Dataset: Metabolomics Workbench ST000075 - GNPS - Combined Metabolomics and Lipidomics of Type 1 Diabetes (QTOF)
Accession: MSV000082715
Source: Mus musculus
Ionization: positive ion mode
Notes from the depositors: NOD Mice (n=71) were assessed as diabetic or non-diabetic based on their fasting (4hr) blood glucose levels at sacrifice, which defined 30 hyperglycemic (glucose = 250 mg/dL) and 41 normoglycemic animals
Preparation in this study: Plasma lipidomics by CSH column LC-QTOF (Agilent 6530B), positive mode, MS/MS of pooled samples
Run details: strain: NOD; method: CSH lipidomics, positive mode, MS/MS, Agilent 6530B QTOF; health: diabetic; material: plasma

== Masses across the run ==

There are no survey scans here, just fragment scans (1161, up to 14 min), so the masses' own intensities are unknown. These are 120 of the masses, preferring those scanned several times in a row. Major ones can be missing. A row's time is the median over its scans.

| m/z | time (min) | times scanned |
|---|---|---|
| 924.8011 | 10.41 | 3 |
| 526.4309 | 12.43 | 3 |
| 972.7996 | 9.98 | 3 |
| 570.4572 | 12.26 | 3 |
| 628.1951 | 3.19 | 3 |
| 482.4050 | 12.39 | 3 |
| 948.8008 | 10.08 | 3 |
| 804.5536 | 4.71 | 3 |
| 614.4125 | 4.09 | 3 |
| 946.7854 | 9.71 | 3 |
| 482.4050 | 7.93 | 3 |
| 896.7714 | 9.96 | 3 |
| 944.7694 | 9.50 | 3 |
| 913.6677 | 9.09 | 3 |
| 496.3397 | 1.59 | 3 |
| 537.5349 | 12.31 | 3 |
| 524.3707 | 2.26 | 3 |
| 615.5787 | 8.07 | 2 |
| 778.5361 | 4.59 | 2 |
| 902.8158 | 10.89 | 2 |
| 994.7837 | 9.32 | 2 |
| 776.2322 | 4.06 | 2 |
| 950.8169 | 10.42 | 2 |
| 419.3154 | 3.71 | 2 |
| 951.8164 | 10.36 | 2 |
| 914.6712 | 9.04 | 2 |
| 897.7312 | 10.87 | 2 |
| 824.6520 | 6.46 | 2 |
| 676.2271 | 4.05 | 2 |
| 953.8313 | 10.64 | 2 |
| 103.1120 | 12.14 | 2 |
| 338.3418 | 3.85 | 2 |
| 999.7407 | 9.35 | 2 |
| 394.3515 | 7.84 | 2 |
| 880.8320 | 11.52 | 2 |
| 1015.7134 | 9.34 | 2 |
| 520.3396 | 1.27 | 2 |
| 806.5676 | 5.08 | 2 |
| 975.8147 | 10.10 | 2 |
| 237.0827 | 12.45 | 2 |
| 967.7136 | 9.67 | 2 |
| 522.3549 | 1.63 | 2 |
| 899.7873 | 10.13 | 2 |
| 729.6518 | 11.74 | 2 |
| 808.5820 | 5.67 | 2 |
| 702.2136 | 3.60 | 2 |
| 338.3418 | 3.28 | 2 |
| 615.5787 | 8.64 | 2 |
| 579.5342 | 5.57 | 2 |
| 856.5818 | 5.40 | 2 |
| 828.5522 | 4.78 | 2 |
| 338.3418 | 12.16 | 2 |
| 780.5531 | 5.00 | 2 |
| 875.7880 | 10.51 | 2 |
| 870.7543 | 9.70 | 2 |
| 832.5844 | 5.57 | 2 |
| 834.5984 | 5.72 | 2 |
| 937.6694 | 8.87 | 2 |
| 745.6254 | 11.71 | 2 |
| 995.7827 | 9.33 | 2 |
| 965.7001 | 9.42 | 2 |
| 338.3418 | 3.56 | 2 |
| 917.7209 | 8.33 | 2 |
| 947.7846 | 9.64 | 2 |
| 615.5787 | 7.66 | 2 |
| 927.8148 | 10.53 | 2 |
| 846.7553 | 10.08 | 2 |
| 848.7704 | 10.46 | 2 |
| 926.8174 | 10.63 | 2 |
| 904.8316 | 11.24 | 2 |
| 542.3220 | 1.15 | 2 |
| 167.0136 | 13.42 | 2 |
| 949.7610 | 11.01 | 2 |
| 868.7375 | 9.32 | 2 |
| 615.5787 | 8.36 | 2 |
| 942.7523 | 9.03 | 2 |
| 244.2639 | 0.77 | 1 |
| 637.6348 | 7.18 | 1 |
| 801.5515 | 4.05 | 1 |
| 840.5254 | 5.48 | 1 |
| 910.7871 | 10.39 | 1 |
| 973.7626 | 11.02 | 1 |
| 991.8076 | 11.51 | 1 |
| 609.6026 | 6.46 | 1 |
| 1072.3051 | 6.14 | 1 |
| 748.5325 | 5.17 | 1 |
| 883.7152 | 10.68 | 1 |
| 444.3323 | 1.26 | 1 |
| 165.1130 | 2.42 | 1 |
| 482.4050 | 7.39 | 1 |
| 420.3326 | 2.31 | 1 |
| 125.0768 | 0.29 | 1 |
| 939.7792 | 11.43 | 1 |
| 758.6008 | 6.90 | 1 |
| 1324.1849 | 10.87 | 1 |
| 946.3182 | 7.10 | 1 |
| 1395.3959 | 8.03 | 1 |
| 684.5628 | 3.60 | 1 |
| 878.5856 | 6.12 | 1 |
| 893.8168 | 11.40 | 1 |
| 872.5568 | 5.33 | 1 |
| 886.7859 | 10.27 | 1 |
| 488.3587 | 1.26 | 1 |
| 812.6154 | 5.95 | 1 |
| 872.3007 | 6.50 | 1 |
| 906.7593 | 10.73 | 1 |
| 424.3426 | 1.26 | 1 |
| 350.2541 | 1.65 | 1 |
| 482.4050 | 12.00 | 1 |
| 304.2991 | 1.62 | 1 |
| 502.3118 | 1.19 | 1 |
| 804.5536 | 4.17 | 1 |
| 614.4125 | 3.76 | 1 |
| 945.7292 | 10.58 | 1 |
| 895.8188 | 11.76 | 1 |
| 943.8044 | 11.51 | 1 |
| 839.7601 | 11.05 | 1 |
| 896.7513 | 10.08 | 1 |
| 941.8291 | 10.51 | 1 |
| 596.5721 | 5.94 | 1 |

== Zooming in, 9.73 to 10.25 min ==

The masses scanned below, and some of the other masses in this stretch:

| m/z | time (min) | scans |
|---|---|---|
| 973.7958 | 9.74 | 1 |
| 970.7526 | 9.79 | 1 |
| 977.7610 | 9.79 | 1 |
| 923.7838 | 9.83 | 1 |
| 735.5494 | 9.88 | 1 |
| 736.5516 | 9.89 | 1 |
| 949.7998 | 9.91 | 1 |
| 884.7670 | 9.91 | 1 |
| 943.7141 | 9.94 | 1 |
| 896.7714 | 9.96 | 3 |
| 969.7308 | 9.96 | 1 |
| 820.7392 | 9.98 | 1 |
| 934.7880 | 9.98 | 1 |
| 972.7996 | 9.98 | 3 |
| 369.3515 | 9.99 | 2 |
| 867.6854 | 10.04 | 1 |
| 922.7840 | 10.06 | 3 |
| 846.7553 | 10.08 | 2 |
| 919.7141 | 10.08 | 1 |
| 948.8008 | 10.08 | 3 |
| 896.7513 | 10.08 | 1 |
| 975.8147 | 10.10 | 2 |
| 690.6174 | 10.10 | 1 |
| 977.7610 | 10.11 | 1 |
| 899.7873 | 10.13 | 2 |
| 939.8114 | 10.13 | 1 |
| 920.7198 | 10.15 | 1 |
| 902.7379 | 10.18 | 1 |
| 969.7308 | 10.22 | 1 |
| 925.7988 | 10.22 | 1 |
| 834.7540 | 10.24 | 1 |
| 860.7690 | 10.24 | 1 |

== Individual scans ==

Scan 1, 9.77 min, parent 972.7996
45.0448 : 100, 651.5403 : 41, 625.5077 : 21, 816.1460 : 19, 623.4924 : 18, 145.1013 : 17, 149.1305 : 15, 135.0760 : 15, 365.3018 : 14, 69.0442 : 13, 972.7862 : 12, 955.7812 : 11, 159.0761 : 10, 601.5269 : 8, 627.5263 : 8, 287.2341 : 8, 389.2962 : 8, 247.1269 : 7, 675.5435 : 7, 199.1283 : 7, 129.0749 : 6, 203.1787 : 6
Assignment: Best ion formula, uncertain: C63H106NO6+. Some main peaks are unassigned, so the spectrum may be mixed.

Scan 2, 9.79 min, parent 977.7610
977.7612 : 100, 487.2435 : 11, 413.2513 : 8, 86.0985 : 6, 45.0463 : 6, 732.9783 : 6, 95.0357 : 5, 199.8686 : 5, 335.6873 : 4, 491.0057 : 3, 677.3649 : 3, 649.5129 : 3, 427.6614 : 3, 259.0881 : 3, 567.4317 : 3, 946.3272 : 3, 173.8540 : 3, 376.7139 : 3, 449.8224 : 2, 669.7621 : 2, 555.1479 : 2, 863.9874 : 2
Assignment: Best ion formula, uncertain: C63H102NaO6+. This ion alone may not settle the call.

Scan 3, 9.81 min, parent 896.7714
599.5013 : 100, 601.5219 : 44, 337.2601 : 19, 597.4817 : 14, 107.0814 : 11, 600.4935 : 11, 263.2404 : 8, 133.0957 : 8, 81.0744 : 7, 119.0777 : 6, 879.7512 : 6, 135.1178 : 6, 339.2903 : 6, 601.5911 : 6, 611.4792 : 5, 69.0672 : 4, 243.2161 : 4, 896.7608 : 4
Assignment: [M+NH4]+ of TG 54:6, C57H98O6 (rule-based lipid annotation).
Assigned peaks:
- 337.2601 C20H35NO3+•
- 339.2903 C21H39O3+
- 599.5013 C39H67O4+
- 601.5911 C41H77O2+
- 896.7608 C57H102NO6+ precursor

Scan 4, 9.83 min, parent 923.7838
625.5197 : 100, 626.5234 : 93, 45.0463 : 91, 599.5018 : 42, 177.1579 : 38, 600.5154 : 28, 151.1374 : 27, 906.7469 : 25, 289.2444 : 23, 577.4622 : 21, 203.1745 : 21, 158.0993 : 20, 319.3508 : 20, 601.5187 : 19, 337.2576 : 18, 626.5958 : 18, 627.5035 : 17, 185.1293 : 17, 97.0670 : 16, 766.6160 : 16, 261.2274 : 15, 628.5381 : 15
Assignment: Best ion formula, uncertain: C59H104NO6+. The selected precursor is its M+1 isotope peak.

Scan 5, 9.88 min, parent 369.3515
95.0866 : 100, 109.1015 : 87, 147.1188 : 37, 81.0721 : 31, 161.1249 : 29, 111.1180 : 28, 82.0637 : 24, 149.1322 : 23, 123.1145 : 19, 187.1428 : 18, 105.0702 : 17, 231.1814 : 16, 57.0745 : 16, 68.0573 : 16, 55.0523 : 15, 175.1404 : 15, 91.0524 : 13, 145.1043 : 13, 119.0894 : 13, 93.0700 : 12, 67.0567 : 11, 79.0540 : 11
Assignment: Best ion formula, uncertain: C27H45+.

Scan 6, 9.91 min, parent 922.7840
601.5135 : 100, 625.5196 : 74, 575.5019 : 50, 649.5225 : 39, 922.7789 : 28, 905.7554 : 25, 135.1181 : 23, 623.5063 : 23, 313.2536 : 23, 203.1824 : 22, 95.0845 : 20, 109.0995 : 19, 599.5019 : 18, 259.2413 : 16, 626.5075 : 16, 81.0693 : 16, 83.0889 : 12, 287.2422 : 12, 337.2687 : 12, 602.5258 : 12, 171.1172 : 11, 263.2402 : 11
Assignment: [M+NH4]+ of TG 56:7, C59H100O6 (rule-based lipid annotation).
Assigned peaks:
- 81.0693 C6H9+
- 95.0845 C7H11+
- 171.1172 C13H15+
- 259.2413 C19H31+
- 313.2536 C22H33O+
- 575.5019 C37H67O4+
- 599.5019 C39H67O4+
- 602.5258 C39H70O4+•
- 625.5196 C41H69O4+
- 905.7554 C59H101O6+ (loss of NH3)
- 922.7789 C59H104NO6+ precursor

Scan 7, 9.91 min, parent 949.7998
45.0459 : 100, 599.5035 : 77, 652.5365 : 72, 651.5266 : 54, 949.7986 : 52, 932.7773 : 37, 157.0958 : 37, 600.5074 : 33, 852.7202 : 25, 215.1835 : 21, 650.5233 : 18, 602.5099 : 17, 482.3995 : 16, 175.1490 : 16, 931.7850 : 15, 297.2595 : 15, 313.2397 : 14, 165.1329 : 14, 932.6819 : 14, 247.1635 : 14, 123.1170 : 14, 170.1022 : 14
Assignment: Best ion formula, uncertain: C61H106NO6+. The selected precursor is its M+1 isotope peak.

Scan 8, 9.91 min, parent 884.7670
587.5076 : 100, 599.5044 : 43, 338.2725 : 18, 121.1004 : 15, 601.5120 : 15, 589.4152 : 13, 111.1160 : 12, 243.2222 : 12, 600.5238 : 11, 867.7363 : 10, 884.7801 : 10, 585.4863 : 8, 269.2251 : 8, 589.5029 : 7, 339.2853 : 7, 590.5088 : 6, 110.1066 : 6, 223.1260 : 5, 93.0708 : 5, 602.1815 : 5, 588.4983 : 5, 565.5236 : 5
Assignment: [M+NH4]+ of TG 53:5, C56H98O6 (rule-based lipid annotation).
Assigned peaks:
- 93.0708 C7H9+
- 111.1160 C8H15+
- 121.1004 C9H13+
- 269.2251 C20H29+
- 585.4863 C38H65O4+
- 588.4983 C37H66NO4+
- 599.5044 C39H67O4+

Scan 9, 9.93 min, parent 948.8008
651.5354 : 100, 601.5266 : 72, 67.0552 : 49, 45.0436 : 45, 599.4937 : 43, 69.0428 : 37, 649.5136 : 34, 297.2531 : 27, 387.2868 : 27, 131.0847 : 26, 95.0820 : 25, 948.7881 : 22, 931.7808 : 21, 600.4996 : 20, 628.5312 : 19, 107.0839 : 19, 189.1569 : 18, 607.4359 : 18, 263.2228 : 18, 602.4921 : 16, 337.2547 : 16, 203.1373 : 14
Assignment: Ion formula C61H106NO6+; adduct and structure open.

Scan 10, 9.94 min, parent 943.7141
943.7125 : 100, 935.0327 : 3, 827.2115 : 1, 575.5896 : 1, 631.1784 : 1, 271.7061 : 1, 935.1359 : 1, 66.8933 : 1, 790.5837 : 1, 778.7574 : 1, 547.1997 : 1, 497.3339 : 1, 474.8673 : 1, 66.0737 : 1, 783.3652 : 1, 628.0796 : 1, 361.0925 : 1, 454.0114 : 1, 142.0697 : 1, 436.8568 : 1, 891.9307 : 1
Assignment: Best ion formula, uncertain: C59H100KO6+. This ion alone may not settle the call.

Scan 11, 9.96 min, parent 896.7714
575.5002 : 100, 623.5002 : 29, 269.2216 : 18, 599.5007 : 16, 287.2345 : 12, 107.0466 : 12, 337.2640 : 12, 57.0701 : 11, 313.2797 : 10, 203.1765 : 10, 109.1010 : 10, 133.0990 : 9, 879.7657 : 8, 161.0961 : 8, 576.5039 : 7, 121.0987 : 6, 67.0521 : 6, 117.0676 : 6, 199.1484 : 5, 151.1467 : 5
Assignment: Likely formula C57H98O6 ([M+NH4]+, ion C57H102NO6+). (p = 0.99). Likely class: Glycerolipids.
Assigned peaks:
- 57.0701 C4H9+
- 109.1010 C8H13+
- 161.0961 C11H13O+
- 199.1484 C15H19+
- 575.5002 C37H67O4+
- 599.5007 C39H67O4+
- 623.5002 C41H67O4+

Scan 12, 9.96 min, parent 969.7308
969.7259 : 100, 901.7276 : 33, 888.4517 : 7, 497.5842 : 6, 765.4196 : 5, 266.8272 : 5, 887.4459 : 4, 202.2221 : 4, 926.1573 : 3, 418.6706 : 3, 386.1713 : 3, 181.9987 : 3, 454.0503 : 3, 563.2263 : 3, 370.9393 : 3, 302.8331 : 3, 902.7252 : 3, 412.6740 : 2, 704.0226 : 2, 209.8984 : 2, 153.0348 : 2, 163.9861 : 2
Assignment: Best ion formula, uncertain: C61H102KO6+.
Assigned peaks:
- 901.7276 C59H97O6+ (loss of C2H5K)
- 969.7259 C61H102KO6+ precursor

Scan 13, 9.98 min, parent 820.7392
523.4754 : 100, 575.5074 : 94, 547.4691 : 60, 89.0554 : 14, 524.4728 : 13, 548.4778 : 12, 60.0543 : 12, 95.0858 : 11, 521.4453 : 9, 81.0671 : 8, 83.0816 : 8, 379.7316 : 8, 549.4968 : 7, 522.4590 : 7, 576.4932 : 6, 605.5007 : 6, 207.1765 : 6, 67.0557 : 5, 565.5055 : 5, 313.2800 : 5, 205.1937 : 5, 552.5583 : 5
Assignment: [M+NH4]+ of TG 48:2, C51H94O6 (rule-based lipid annotation). Sum composition; the individual chains are not resolved.
Assigned peaks:
- 95.0858 C7H11+
- 547.4691 C35H63O4+
- 548.4778 C35H64O4+•

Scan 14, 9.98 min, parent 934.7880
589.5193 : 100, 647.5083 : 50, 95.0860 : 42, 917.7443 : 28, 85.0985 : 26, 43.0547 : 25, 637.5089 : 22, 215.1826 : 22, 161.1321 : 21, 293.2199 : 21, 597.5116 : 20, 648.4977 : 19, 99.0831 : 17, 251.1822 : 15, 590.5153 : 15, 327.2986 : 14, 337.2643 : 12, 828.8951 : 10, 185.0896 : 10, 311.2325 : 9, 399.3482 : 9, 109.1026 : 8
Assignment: Ion formula C60H104NO6+; adduct and structure open. (p = 0.92). Likely class: Glycerolipids.
Assigned peaks:
- 43.0547 C3H7+
- 95.0860 C7H11+
- 161.1321 C12H17+
- 399.3482 C24H47O4+
- 589.5193 C38H69O4+
- 590.5153 C37H68NO4+
- 597.5116 C39H67NO3+•
- 637.5089 C41H67NO4+•
- 647.5083 C39H69NO6+•
- 648.4977 C42H66NO4+

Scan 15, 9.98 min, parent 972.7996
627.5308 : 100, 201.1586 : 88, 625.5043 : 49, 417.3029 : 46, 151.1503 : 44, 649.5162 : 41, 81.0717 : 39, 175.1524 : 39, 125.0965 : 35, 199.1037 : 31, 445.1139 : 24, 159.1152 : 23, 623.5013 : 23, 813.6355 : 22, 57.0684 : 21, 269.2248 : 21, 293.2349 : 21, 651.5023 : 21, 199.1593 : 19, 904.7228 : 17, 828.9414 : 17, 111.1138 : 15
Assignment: Ion formula C63H106NO6+; adduct and structure open.

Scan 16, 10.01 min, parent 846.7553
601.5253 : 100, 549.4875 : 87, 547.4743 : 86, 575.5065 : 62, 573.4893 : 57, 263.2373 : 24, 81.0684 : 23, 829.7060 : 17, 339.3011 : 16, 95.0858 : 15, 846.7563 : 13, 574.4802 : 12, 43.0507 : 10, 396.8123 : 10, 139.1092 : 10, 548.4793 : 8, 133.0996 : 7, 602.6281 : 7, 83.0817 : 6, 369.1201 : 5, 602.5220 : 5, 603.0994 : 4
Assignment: Ion formula C53H100NO6+; adduct and structure open. (p = 1.00). Likely class: Glycerolipids.
Assigned peaks:
- 95.0858 C7H11+
- 263.2373 C18H31O+
- 547.4743 C35H63O4+
- 549.4875 C35H65O4+
- 573.4893 C37H65O4+
- 574.4802 C36H64NO4+
- 846.7563 C53H100NO6+ precursor

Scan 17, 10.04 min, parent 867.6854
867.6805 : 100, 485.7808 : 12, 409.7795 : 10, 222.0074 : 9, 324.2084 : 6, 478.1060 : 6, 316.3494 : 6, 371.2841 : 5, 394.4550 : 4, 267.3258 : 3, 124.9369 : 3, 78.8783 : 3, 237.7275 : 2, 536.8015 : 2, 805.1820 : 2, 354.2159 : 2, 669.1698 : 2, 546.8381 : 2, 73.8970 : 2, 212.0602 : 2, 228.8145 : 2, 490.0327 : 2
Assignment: Ion formula C53H96KO6+; adduct and structure open. This ion alone may not settle the call.

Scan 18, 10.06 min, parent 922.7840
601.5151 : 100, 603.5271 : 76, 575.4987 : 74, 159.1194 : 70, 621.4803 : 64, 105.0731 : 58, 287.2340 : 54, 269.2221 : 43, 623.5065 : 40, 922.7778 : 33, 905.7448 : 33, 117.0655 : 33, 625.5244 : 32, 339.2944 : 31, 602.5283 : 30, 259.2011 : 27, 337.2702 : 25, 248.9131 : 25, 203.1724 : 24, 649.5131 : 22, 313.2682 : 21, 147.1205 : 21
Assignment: Ion formula C59H104NO6+; adduct and structure open.

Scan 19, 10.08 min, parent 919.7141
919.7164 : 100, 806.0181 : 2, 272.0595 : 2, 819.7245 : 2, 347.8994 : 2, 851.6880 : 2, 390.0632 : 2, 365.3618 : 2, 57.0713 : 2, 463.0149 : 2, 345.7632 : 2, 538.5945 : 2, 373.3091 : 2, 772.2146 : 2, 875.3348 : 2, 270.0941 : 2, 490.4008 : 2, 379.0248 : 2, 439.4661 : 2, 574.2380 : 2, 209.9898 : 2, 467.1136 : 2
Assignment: Ion formula C57H100KO6+; adduct and structure open. This ion alone may not settle the call.

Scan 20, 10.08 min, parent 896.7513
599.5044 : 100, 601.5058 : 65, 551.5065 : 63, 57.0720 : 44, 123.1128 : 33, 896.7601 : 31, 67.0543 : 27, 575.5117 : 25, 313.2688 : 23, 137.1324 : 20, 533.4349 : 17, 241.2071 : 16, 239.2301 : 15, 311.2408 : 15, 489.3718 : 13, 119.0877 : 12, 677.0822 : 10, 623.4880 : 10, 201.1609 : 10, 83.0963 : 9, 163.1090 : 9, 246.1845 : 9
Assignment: Fragments with one fitting formula: 137.1324 C10H17+, 67.0543 C5H7+.

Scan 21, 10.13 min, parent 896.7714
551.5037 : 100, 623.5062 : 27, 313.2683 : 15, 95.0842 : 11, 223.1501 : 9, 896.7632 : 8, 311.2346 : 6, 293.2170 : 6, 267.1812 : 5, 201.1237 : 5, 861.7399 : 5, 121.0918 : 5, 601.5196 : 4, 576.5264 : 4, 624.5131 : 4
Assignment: triacylglycerol; TG 54:6; C57H98O6; [M+NH4]+.
Assigned peaks:
- 267.1812 C12H27O6+
- 551.5037 C35H67O4+
- 601.5196 C39H69O4+
- 896.7632 C57H102NO6+ precursor

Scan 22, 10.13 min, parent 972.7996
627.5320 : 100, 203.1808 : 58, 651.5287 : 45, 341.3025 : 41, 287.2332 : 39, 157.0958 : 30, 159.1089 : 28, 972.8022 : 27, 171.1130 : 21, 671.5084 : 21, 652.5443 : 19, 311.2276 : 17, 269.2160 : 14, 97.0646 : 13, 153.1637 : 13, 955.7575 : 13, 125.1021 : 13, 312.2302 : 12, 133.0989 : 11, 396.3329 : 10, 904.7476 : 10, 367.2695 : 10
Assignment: Ion formula C63H106NO6+; adduct and structure open.

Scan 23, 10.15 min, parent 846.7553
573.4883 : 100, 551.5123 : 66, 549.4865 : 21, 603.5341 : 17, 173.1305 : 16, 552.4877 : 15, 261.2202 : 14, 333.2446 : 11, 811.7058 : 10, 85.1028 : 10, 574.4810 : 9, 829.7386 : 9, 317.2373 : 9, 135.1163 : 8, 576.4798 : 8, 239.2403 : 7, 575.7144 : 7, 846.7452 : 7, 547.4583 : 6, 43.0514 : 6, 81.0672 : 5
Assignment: Lipid: TG 50:3 (C53H96O6, [M+NH4]+).
Assigned peaks:
- 135.1163 C10H15+
- 261.2202 C18H29O+
- 333.2446 C24H31N+•
- 549.4865 C35H65O4+
- 573.4883 C37H65O4+
- 574.4810 C36H64NO4+
- 603.5341 C39H71O4+
- 846.7452 C53H100NO6+ precursor

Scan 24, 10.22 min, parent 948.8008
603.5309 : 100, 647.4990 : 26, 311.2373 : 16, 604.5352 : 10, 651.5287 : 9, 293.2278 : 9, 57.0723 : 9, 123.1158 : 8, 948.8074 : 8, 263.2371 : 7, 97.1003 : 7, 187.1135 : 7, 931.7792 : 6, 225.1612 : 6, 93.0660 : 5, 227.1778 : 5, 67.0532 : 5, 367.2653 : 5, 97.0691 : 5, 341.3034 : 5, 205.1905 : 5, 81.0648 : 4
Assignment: Ion formula C61H106NO6+; adduct and structure open.

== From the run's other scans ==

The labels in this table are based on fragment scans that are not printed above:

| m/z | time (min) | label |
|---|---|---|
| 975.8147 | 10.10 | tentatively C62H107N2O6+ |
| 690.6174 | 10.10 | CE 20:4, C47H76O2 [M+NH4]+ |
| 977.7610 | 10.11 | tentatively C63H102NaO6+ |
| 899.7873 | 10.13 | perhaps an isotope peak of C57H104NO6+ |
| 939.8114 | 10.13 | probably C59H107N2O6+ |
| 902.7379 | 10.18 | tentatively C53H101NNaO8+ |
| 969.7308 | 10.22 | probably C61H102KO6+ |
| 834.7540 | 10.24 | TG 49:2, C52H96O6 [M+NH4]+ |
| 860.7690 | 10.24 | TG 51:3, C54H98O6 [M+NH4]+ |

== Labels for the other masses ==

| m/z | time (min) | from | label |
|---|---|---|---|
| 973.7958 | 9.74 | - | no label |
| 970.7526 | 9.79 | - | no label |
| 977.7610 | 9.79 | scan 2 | tentatively C63H102NaO6+ |
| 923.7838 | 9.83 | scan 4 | perhaps an isotope peak of C59H104NO6+ |
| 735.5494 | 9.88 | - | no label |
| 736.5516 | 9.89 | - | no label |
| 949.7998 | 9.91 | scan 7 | perhaps an isotope peak of C61H106NO6+ |
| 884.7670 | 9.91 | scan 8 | TG 53:5, C56H98O6 [M+NH4]+ |
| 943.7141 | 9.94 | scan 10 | tentatively C59H100KO6+ |
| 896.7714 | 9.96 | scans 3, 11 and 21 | TG 54:6, C57H98O6 [M+NH4]+ |
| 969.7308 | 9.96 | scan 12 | tentatively C61H102KO6+ |
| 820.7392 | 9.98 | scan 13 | TG 48:2, C51H94O6 [M+NH4]+ |
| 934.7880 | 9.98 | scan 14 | C60H104NO6+ |
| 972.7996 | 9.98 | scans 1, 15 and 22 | tentatively C63H106NO6+ (the spectrum may be mixed) |
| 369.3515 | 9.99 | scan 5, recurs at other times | tentatively C27H45+ (perhaps background, or a peak's tail) |
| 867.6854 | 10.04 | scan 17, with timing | probably [M+K]+ of the molecule that gives 846.7553 (TG 50:3) |
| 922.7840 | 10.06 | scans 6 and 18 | TG 56:7, C59H100O6 [M+NH4]+ |
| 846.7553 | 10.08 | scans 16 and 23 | TG 50:3, C53H96O6 [M+NH4]+ |
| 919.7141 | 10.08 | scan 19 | probably C57H100KO6+ |
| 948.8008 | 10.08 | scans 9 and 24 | probably C61H106NO6+ |
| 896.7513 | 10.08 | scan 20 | no label |
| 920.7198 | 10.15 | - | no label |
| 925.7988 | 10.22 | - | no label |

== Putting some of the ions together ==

- At 10.08 min, 2 masses probably come from one molecule, TG 50:3 (C53H96O6): 846.7553 [M+NH4]+ and 867.6854 [M+K]+.